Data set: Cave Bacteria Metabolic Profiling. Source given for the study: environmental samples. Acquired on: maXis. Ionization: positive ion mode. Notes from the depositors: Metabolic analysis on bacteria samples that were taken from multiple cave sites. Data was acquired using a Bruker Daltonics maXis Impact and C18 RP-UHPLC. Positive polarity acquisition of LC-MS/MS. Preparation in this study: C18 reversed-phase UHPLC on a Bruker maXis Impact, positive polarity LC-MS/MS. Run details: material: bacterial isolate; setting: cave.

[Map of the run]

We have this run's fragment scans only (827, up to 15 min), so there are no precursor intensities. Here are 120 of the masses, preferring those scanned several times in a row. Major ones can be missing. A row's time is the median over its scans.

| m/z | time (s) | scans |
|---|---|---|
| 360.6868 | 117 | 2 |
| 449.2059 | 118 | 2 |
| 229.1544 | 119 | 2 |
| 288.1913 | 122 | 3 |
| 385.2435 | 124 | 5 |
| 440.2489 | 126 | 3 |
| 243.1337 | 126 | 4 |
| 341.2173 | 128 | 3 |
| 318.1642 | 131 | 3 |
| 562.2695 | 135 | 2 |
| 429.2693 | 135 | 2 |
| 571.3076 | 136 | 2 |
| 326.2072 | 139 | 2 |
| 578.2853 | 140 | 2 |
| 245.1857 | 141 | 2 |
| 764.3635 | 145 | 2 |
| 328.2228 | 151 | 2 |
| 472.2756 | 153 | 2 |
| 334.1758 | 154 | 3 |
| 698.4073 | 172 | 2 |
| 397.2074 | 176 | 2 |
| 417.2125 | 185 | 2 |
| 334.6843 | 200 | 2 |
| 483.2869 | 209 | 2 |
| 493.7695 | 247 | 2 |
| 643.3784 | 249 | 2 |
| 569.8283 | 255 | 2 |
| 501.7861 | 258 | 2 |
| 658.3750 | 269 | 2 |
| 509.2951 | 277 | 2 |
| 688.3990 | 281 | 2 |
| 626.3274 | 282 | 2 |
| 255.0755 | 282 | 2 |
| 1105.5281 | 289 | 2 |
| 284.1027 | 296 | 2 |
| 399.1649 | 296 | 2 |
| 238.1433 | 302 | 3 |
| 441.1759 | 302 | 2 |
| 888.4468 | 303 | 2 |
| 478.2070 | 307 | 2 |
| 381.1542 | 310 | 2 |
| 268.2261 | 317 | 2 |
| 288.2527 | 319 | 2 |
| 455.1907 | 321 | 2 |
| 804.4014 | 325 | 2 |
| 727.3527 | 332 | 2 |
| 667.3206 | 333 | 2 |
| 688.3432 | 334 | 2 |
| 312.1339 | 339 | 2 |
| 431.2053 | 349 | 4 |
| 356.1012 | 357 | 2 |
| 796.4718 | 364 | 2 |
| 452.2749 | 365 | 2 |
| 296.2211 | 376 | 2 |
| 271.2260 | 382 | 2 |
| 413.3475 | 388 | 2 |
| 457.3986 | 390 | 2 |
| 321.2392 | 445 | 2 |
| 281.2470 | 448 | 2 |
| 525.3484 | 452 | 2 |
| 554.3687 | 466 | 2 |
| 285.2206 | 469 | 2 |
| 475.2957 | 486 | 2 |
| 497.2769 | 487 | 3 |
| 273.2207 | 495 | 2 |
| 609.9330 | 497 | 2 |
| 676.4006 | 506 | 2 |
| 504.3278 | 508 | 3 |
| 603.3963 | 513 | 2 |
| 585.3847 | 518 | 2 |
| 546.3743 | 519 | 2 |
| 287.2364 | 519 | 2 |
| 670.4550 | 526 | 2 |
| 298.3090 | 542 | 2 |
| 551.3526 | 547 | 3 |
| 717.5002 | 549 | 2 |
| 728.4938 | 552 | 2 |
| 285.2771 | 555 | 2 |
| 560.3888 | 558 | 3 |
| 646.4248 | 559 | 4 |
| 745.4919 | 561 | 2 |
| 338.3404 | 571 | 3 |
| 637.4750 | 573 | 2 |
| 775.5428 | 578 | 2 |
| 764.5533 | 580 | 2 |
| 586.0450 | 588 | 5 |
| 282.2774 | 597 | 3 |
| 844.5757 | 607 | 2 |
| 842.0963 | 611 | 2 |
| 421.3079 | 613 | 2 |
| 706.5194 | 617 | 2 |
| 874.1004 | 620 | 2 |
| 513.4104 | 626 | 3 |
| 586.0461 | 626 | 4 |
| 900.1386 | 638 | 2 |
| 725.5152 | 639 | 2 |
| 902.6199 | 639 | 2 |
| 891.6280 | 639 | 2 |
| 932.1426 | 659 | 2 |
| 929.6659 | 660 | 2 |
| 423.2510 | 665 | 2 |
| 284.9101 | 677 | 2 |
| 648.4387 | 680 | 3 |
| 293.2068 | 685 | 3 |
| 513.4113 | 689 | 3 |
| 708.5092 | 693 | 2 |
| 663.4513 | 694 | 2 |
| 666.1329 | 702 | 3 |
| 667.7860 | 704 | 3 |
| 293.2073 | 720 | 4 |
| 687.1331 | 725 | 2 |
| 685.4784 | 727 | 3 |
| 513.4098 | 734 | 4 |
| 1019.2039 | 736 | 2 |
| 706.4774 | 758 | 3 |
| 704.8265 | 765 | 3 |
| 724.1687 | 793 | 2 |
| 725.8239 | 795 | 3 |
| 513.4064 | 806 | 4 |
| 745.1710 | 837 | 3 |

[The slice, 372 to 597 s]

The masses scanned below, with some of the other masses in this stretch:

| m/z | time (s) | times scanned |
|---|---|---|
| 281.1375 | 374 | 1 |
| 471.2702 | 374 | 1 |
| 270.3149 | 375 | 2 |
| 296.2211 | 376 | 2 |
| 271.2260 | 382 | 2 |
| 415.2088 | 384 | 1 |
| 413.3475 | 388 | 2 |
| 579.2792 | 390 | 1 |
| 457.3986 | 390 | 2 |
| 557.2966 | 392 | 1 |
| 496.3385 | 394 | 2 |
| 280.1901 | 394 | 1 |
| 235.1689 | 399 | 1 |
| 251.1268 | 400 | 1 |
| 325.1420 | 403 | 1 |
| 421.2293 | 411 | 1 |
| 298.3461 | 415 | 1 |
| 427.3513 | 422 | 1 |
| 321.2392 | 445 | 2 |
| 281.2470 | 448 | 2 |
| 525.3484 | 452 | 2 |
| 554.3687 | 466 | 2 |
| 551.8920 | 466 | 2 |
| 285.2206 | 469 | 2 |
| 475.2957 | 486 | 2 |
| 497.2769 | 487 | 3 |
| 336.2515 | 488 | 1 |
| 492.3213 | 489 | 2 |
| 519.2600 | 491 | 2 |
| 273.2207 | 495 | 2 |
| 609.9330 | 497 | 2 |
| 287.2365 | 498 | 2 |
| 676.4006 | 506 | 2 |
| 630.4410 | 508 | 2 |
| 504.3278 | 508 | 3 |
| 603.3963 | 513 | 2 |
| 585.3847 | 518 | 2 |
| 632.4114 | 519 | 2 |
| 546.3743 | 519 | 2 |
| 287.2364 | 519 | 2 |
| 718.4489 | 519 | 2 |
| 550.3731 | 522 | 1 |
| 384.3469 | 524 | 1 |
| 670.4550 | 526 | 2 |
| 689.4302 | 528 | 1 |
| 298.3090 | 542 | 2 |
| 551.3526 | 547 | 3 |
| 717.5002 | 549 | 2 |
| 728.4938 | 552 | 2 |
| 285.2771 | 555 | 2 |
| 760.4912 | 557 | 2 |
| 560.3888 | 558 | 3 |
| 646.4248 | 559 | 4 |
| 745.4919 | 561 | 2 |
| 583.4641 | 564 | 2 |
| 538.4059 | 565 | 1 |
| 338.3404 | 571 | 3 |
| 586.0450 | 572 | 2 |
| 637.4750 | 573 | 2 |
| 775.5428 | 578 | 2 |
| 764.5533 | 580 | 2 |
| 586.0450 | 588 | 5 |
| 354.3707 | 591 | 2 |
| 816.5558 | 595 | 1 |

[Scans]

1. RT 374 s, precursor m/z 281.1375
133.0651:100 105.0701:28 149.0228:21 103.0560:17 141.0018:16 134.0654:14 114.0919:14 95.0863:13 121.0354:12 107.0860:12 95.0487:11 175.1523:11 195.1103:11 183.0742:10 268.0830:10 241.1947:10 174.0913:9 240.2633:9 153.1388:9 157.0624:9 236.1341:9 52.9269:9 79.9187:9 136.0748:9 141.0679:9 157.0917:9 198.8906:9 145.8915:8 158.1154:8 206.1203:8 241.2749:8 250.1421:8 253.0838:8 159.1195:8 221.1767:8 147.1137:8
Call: C15H21O5+; most likely C15H20O5 as [M+H]+. No structure assigned. Confidence 0.80.
Peak formulas, by exact mass:
95.0487 C6H7O+
95.0863 C7H11+
103.0560 C8H7+
105.0701 C8H9+
107.0860 C8H11+
133.0651 C9H9O+
149.0228 C8H5O3+

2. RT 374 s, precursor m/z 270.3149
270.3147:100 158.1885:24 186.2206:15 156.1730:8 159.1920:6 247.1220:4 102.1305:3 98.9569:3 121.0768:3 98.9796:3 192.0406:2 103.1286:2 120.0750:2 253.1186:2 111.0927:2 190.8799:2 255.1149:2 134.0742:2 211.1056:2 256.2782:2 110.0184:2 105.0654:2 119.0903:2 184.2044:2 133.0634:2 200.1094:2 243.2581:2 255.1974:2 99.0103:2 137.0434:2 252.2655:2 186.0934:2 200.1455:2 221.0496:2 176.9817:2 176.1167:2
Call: Best ion formula, uncertain: C18H40N+.

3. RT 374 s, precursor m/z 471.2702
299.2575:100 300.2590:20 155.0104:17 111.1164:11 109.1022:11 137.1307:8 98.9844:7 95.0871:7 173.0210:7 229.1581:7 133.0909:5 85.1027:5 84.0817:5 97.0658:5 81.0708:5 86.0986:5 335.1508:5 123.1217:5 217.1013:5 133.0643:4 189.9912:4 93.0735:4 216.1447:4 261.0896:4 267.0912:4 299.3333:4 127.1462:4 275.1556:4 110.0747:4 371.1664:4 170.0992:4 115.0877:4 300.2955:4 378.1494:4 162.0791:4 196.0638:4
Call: Likely the lipid LPG 15:0 (C21H43O9P, [M+H]+). Confidence 0.75.
Peak formulas, by exact mass:
81.0708 C6H9+
85.1027 C6H13+
95.0871 C7H11+
97.0658 C6H9O+
98.9844 H4O4P+
109.1022 C8H13+
111.1164 C8H15+
133.0643 C9H9O+
137.1307 C10H17+
155.0104 C3H8O5P+
173.0210 C3H10O6P+
229.1581 C16H21O+
299.2575 C18H35O3+
335.1508 C11H28O9P+

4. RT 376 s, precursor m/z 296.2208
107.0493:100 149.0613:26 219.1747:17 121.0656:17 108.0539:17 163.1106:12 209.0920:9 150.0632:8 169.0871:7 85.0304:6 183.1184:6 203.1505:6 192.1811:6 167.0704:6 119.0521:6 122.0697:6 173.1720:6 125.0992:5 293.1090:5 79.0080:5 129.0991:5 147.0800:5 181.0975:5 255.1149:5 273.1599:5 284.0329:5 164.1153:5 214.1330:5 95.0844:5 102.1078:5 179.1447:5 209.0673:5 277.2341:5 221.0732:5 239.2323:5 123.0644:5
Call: Best ion formula, uncertain: C17H30NO3+. Confidence 0.84.
Peak formulas, by exact mass:
85.0304 C4H5O2+
95.0844 C7H11+
107.0493 C7H7O+
121.0656 C8H9O+
147.0800 C10H11O+
149.0613 C9H9O2+
163.1106 C11H15O+
167.0704 C9H11O3+
169.0871 C9H13O3+
179.1447 C12H19O+
183.1184 C14H15+
219.1747 C15H23O+ loss of C2H7NO2

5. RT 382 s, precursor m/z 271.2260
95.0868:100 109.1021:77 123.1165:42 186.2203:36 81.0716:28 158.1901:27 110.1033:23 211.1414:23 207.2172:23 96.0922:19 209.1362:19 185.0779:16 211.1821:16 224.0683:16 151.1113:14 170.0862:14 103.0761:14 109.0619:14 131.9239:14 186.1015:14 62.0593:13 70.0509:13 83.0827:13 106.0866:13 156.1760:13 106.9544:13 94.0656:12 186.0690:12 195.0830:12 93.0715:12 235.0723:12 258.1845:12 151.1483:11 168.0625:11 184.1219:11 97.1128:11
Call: Best ion formula, uncertain: C16H31O3+.

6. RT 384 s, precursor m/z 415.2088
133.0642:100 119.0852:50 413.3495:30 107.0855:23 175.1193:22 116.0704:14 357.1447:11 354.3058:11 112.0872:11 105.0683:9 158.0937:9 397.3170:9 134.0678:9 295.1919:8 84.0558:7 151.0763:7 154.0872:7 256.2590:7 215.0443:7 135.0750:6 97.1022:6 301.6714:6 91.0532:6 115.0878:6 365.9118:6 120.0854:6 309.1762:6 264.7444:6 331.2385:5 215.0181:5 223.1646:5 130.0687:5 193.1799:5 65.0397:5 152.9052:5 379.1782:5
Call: Composition C24H31O6+; not identified further. A better scan would help confirm this. Confidence 0.91.
Peak formulas, by exact mass:
65.0397 C5H5+
91.0532 C7H7+
97.1022 C7H13+
105.0683 C8H9+
107.0855 C8H11+
119.0852 C9H11+
133.0642 C9H9O+
151.0763 C9H11O2+
295.1919 C17H27O4+
Candidates for C24H30O6 [M+H]+, with the chance of each:
Dimethyldibenzylidene sorbitol, Cc1ccc(C2OC3COC(c4ccc(C)c(C)c4)OC3C(C(O)CO)O2)cc1C (7%)
CCc1ccc(C2OC3COC(c4ccc(CC)cc4)OC3C(C(O)CO)O2)cc1 (4%)
other (89%)

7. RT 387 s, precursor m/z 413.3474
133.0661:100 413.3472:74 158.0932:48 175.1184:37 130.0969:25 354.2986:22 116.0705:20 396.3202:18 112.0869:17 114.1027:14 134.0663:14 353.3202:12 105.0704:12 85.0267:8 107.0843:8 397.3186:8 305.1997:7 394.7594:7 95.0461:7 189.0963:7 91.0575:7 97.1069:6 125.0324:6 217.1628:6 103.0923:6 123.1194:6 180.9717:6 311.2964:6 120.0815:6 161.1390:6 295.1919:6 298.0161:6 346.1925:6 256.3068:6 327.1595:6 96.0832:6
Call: [M+H]+ of C22H44N4O3; probably C16:0 N-Acyl Arginine, CCCCCCCCCCCCCCCC(=O)NC(CCCN=C(N)N)C(=O)O or a near isomer. Confidence 0.85. Class: Carboxylic acids and derivatives.
Peak formulas, by exact mass:
105.0704 C8H9+
107.0843 C8H11+
112.0869 C5H10N3+
114.1027 C5H12N3+
116.0705 C5H10NO2+
120.0815 C8H10N+
130.0969 C5H12N3O+
133.0661 C9H9O+
158.0932 C6H12N3O2+
161.1390 C6H17N4O+
175.1184 C6H15N4O2+
189.0963 C6H13N4O3+
311.2964 C20H39O2+
353.3202 C21H41N2O2+ loss of CH4N2O
354.2986 C21H40NO3+ loss of CH5N3
396.3202 C22H42N3O3+ loss of NH3
397.3186 C21H41N4O3+ loss of CH4
413.3472 C22H45N4O3+ (precursor)
Candidates for C22H44N4O3 [M+H]+, with the chance of each:
C16:0 N-Acyl Arginine, CCCCCCCCCCCCCCCC(=O)NC(CCCN=C(N)N)C(=O)O (35%)
other (65%)

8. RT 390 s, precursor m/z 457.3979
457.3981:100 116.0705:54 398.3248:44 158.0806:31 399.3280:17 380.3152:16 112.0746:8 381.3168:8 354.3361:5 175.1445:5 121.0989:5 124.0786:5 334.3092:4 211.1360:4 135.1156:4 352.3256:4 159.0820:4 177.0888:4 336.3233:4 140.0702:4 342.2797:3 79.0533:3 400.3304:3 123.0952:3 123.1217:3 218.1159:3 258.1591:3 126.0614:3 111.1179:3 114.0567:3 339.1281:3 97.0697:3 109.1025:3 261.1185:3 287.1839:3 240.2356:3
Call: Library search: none. Tentative formulas, best first: C26H53N2O4+, score 0.19. Precursor loses C3H9N to 398.3248. Small ions: 116.0705 C5H10NO2+, 114.0567 C5H8NO2+, 111.1179 C8H15+, 109.1025 C8H13+.

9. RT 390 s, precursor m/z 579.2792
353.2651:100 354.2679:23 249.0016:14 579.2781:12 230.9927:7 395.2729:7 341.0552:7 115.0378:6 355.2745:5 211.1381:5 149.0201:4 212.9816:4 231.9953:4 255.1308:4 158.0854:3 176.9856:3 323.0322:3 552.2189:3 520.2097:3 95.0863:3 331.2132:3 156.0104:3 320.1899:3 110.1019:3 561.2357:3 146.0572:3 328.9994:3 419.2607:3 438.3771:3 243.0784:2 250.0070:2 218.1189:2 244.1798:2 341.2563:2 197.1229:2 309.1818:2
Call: Likely the lipid SQMG 16:0 (C25H48O11S, [M+Na]+). Confidence 0.71.
Peak formulas, by exact mass:
395.2729 C21H40NaO5+
579.2781 C25H48NaO11S+ (precursor)

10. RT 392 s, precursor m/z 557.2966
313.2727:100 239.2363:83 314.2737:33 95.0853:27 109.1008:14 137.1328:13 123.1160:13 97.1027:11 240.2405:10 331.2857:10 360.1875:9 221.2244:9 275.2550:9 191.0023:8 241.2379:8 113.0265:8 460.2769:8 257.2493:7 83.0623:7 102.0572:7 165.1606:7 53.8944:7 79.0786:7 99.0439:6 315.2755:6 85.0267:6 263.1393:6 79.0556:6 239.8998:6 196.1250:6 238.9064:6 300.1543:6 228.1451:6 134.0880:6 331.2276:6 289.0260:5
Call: Comes out with scan 9, and together they fit one molecule, C25H48O11S, as [M+Na]+ there and [M+H]+ here. Tentatively the lipid SQMG 16:0 (C25H48O11S, [M+H]+). Confidence 0.62.
Peak formulas, by exact mass:
79.0556 C6H7+
85.0267 C4H5O2+
95.0853 C7H11+
97.1027 C7H13+
99.0439 C5H7O2+
109.1008 C8H13+
123.1160 C9H15+
137.1328 C10H17+
221.2244 C16H29+
239.2363 C16H31O+
257.2493 C16H33O2+
275.2550 C16H35O3+
313.2727 C19H37O3+
331.2276 C18H35O3S+
331.2857 C19H39O4+

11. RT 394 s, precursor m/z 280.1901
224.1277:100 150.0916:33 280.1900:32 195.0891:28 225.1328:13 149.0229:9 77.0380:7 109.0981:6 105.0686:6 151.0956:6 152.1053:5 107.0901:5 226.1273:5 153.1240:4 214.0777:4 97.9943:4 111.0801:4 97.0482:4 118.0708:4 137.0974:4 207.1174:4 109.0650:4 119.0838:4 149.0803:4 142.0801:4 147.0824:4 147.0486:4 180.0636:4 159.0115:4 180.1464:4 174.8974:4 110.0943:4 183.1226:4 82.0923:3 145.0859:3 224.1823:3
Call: C16H26NO3+; most likely C16H25NO3 as [M+H]+. No structure assigned. Confidence 0.78.
Peak formulas, by exact mass:
77.0380 C6H5+
105.0686 C8H9+
111.0801 C7H11O+
137.0974 C9H13O+
149.0229 C8H5O3+
150.0916 C9H12NO+
152.1053 C9H14NO+
224.1277 C12H18NO3+ loss of C4H8
280.1900 C16H26NO3+ (precursor)

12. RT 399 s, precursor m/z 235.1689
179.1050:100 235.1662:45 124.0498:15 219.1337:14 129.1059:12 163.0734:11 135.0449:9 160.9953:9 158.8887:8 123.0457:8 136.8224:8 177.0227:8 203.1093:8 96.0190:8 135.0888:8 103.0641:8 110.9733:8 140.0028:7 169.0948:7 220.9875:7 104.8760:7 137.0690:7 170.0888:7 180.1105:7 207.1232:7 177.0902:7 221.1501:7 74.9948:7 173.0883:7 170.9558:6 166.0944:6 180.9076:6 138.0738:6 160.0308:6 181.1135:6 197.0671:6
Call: Best ion formula, uncertain: C15H23O2+. Confidence 0.83.
Peak formulas, by exact mass:
123.0457 C7H7O2+
135.0449 C8H7O2+
177.0902 C11H13O2+ loss of C4H10
179.1050 C11H15O2+ loss of C4H8

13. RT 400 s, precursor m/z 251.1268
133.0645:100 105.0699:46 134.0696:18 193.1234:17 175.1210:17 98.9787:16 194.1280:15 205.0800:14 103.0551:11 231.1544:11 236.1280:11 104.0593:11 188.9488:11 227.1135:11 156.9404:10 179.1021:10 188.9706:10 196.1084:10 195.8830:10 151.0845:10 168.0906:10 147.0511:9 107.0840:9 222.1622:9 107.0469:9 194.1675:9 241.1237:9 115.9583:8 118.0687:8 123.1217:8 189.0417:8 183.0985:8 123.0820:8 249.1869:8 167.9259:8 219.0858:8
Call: Best ion formula, uncertain: C14H19O4+. Confidence 0.80.
Peak formulas, by exact mass:
103.0551 C8H7+
105.0699 C8H9+
107.0840 C8H11+
123.0820 C8H11O+
133.0645 C9H9O+
193.1234 C12H17O2+ loss of C2H2O2

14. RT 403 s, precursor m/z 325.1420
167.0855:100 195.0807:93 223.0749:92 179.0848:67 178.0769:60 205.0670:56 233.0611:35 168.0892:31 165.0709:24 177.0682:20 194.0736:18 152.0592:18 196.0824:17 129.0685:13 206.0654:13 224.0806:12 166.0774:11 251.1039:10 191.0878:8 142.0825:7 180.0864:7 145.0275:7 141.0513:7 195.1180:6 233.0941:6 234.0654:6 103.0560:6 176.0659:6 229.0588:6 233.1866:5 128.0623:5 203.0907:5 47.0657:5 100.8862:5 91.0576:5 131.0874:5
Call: C20H21O4+; most likely C20H20O4 as [M+H]+. No structure assigned. Confidence 0.85.
Peak formulas, by exact mass:
103.0560 C8H7+
129.0685 C10H9+
131.0874 C10H11+
145.0275 C9H5O2+
165.0709 C13H9+
167.0855 C13H11+
177.0682 C14H9+
179.0848 C14H11+
191.0878 C15H11+
195.0807 C14H11O+
195.1180 C15H15+
205.0670 C15H9O+
223.0749 C15H11O2+
233.0941 C17H13O+ loss of C3H8O3
251.1039 C17H15O2+ loss of C3H6O2
Candidates for C20H20O4 [M+H]+, with the chance of each:
diethyl (E)-2,3-diphenylbut-2-enedioate, CCOC(=O)C(=C(C(=O)OCC)c1ccccc1)c1ccccc1 (34%)
other (66%)

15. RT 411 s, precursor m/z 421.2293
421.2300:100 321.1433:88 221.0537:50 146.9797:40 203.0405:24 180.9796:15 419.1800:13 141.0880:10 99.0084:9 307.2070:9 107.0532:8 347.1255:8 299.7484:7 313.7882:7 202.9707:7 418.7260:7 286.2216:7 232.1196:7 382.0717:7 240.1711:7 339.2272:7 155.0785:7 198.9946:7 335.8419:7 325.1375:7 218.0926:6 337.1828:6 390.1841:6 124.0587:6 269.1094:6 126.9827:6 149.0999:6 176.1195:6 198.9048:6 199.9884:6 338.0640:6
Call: Tentatively Tri(butoxyethyl)phosphate, CCCCOCCOP(=O)(OCCOCCCC)OCCOCCCC (C18H39O7P, [M+Na]+). Confidence 0.61. Class: Organic phosphoric acids and derivatives.
Peak formulas, by exact mass:
99.0084 C4H3O3+
141.0880 C6H14NaO2+
307.2070 C15H32O4P+
321.1433 C12H27NaO6P+
339.2272 C16H36O5P+ loss of C2H3NaO2
421.2300 C18H39NaO7P+ (precursor)
Candidates for C18H39O7P [M+Na]+, with the chance of each:
Tri(butoxyethyl)phosphate, CCCCOCCOP(=O)(OCCOCCCC)OCCOCCCC (65%)
other (35%)

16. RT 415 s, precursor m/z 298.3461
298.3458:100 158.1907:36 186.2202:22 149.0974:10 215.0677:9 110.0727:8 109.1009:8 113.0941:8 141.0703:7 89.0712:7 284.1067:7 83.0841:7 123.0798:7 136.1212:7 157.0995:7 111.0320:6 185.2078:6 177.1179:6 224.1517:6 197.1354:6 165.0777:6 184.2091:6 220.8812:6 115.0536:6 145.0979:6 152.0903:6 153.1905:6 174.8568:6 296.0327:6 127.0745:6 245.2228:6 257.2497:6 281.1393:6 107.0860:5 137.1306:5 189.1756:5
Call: Best ion formula, uncertain: C20H44N+.

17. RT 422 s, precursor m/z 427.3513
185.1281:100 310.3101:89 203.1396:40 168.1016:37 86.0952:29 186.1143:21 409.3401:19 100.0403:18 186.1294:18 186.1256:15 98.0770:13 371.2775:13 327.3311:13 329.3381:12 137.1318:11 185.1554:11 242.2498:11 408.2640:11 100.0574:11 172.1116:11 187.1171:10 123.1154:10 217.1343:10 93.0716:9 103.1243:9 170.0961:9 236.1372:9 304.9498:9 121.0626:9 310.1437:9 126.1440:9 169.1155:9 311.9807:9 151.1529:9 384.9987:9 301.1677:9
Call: C24H47N2O4+; most likely C24H46N2O4 as [M+H]+. No structure assigned. Confidence 0.87. Class: Fatty Acyls. A better scan would help confirm this.
Peak formulas, by exact mass:
86.0952 C5H12N+
93.0716 C7H9+
100.0403 C4H6NO2+
103.1243 C5H15N2+
121.0626 C3H9N2O3+
123.1154 C9H15+
137.1318 C10H17+
168.1016 C9H14NO2+
170.0961 C12H12N+
172.1116 C12H14N+
185.1281 C9H17N2O2+
185.1554 C11H21O2+
186.1143 C9H16NO3+
203.1396 C9H19N2O3+
217.1343 C13H17N2O+
242.2498 C15H32NO+
310.3101 C20H40NO+
329.3381 C21H45O2+ loss of C3H2N2O2
409.3401 C24H45N2O3+ loss of H2O
Candidates for C24H46N2O4 [M+H]+, with the chance of each:
CCCCCCCCCCCCCCC(=O)NCCCCCNC(=O)CCC(=O)O (in silico) (7%)
4-[2-(octadecanoylamino)ethylamino]-4-oxobutanoic acid, CCCCCCCCCCCCCCCCCC(=O)NCCNC(=O)CCC(=O)O (5%)
other (88%)

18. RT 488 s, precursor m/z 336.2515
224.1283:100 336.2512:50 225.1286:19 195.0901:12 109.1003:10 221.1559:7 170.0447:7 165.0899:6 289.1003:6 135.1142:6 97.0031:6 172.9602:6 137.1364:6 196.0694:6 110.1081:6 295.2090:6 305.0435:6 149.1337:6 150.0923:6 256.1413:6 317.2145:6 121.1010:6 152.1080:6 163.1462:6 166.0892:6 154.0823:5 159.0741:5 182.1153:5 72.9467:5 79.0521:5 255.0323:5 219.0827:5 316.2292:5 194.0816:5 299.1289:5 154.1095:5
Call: Composition C20H34NO3+; not identified further. Confidence 0.94.
Peak formulas, by exact mass:
109.1003 C8H13+
121.1010 C9H13+
149.1337 C11H17+
150.0923 C9H12NO+
152.1080 C9H14NO+
165.0899 C10H13O2+
194.0816 C10H12NO3+
221.1559 C14H21O2+
224.1283 C12H18NO3+
336.2512 C20H34NO3+ (precursor)

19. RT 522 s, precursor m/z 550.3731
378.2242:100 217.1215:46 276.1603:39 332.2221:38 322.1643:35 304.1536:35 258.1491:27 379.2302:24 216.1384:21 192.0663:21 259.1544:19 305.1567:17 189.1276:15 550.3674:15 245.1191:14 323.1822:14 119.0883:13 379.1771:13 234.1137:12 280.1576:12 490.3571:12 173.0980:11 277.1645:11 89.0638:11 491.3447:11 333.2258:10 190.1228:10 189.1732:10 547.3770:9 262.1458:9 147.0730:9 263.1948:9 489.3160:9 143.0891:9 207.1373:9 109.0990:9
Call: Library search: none. Tentative formulas, best first: C31H52NO7+, score 0.66; C29H53NNaO7+, score 0.11. Under C31H52NO7+: assigned product ions: 490.3571 C29H48NO5+, 489.3160 C29H45O6+, 379.1771 C20H27O7+, 378.2242 C21H32NO5+, 332.2221 C20H30NO3+, 323.1822 C18H27O5+, 322.1643 C17H24NO5+, 304.1536 C17H22NO4+, 280.1576 C15H22NO4+, 276.1603 C16H22NO3+, 262.1458 C15H20NO3+, 259.1544 C13H23O5+, 258.1491 C16H20NO2+, 245.1191 C15H17O3+, 234.1137 C13H16NO3+, 217.1215 C14H17O2+, 216.1384 C14H18NO+, 207.1373 C13H19O2+, 192.0663 C10H10NO3+, 190.1228 C12H16NO+, 189.1276 C13H17O+, 173.0980 C12H13O+. Precursor loses C2H4O2 to 490.3571.

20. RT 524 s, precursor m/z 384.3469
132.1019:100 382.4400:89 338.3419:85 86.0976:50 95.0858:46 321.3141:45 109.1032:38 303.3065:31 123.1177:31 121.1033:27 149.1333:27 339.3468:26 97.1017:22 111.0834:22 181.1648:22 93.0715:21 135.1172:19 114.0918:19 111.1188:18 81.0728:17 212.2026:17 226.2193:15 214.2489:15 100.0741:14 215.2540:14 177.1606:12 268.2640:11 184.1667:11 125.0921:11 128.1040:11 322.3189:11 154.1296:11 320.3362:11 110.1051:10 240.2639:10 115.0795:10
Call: Composition C23H46NO3+; not identified further. Confidence 0.98.
Peak formulas, by exact mass:
86.0976 C5H12N+
93.0715 C7H9+
95.0858 C7H11+
97.1017 C7H13+
100.0741 C5H10NO+
111.1188 C8H15+
114.0918 C6H12NO+
123.1177 C9H15+
132.1019 C6H14NO2+
135.1172 C10H15+
149.1333 C11H17+
212.2026 C13H26NO+
226.2193 C14H28NO+
268.2640 C17H34NO+
303.3065 C22H39+
321.3141 C22H41O+ loss of CH5NO2
338.3419 C22H44NO+ loss of CH2O2

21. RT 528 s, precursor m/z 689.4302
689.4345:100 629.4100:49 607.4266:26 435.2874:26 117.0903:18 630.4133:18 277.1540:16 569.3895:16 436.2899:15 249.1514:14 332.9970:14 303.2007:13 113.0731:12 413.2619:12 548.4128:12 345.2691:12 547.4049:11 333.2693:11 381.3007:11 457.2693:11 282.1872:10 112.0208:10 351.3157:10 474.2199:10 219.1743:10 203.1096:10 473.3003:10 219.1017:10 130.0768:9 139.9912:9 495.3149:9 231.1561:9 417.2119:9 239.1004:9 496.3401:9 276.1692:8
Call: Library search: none. Formula: undetermined. Precursor loses C2H4O2 to 629.4100, C2H8NO4P to 548.4128.

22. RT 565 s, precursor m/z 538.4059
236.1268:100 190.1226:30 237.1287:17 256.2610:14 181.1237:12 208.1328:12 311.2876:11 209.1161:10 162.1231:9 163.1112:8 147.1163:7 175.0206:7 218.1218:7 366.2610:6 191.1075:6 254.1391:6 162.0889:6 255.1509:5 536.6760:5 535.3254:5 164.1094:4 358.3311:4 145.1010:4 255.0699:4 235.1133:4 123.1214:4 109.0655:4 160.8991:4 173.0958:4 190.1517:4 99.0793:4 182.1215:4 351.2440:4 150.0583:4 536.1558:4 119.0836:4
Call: Best ion formula, uncertain: C31H56NO6+. This ion alone may not settle the call. Confidence 0.51.
Peak formulas, by exact mass:
145.1010 C11H13+
147.1163 C11H15+
163.1112 C11H15O+
181.1237 C11H17O2+
190.1226 C12H16NO+
191.1075 C12H15O2+
208.1328 C12H18NO2+
209.1161 C12H17O3+
235.1133 C17H15O+
236.1268 C13H18NO3+
254.1391 C13H20NO4+
256.2610 C16H34NO+
358.3311 C21H44NO3+
366.2610 C21H36NO4+

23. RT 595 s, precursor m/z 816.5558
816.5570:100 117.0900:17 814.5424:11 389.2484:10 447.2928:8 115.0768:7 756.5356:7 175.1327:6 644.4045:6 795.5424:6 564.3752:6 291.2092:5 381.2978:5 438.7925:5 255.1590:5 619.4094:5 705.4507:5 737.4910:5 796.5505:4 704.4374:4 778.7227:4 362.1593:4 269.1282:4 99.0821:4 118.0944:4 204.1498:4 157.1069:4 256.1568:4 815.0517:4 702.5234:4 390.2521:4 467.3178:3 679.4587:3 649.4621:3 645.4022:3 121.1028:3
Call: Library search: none. Formula: undetermined. Precursor loses HF to 796.5505, C2H4O2 to 756.5356. Small ions: 121.1028 C9H13+, 99.0821 C6H11O+.

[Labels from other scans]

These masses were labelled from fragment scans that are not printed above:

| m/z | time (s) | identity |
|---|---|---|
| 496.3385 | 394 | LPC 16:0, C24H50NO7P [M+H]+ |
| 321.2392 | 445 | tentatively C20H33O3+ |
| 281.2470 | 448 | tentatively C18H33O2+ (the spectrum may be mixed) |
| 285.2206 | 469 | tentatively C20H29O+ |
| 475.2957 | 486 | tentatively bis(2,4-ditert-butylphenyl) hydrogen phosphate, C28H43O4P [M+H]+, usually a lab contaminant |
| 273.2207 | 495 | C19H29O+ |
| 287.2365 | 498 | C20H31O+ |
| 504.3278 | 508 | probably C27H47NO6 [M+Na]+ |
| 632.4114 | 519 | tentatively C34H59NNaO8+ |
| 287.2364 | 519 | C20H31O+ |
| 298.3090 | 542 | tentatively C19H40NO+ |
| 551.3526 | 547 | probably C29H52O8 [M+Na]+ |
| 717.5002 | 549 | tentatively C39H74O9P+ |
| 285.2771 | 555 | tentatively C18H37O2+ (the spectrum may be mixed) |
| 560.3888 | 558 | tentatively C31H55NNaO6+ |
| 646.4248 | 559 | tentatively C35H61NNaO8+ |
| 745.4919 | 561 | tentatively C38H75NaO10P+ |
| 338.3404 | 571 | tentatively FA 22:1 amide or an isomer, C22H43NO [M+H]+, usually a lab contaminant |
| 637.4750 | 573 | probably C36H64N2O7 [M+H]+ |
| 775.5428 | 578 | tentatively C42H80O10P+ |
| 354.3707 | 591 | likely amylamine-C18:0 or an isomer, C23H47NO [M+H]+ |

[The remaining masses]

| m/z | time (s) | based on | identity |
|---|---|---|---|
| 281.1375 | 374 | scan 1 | probably C15H20O5 [M+H]+ |
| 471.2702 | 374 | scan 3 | likely LPG 15:0, C21H43O9P [M+H]+ |
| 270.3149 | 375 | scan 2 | tentatively C18H40N+ |
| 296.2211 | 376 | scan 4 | tentatively C17H30NO3+ |
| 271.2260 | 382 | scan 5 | tentatively C16H31O3+ |
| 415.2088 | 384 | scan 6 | probably C24H31O6+ |
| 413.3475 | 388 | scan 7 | likely C16:0 N-Acyl Arginine or an isomer, C22H44N4O3 [M+H]+ |
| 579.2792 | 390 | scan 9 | likely SQMG 16:0, C25H48O11S [M+Na]+ |
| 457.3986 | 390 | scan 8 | unassigned |
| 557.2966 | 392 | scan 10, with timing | probably [M+H]+ of the molecule that gives 579.2792 (likely SQMG 16:0) |
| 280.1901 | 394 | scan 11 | probably C16H25NO3 [M+H]+ |
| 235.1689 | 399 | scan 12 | tentatively C15H23O2+ |
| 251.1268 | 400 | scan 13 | tentatively C14H19O4+ |
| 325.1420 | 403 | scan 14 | probably C20H20O4 [M+H]+ |
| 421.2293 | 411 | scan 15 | tentatively Tri(butoxyethyl)phosphate, C18H39O7P [M+Na]+, usually a lab contaminant |
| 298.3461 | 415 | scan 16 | tentatively C20H44N+ |
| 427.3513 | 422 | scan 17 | probably C24H46N2O4 [M+H]+ |
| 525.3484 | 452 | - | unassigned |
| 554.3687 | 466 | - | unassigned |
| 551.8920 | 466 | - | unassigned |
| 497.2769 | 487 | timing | probably [M+Na]+ of the molecule that gives 475.2957 (C28H43O4P), usually a lab contaminant |
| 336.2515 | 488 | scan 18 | C20H34NO3+ |
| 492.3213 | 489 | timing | probably [M+NH4]+ of the molecule that gives 475.2957 (C28H43O4P), usually a lab contaminant |
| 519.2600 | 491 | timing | probably [M+2Na-H]+ of the molecule that gives 475.2957 (C28H43O4P), usually a lab contaminant |
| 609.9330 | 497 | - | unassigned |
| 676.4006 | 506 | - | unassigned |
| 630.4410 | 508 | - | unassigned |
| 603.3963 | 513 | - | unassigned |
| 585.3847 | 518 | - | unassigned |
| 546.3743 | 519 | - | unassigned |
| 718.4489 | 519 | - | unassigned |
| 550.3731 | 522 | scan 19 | unassigned |
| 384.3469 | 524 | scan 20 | C23H46NO3+ |
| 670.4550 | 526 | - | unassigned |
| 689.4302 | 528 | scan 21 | unassigned |
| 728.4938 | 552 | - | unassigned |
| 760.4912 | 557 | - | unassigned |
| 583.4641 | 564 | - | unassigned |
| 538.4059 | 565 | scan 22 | tentatively C31H56NO6+ |
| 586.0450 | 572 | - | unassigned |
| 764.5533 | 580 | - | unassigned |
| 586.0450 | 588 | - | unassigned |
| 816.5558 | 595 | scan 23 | unassigned |

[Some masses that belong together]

- At 390 s, 2 masses probably come from one molecule, likely SQMG 16:0 (C25H48O11S): 579.2792 [M+Na]+ and 557.2966 [M+H]+.
- At 486 s, 4 masses probably come from one molecule, tentatively bis(2,4-ditert-butylphenyl) hydrogen phosphate (C28H43O4P), usually a lab contaminant: 475.2957 [M+H]+, 497.2769 [M+Na]+, 492.3213 [M+NH4]+ and 519.2600 [M+2Na-H]+.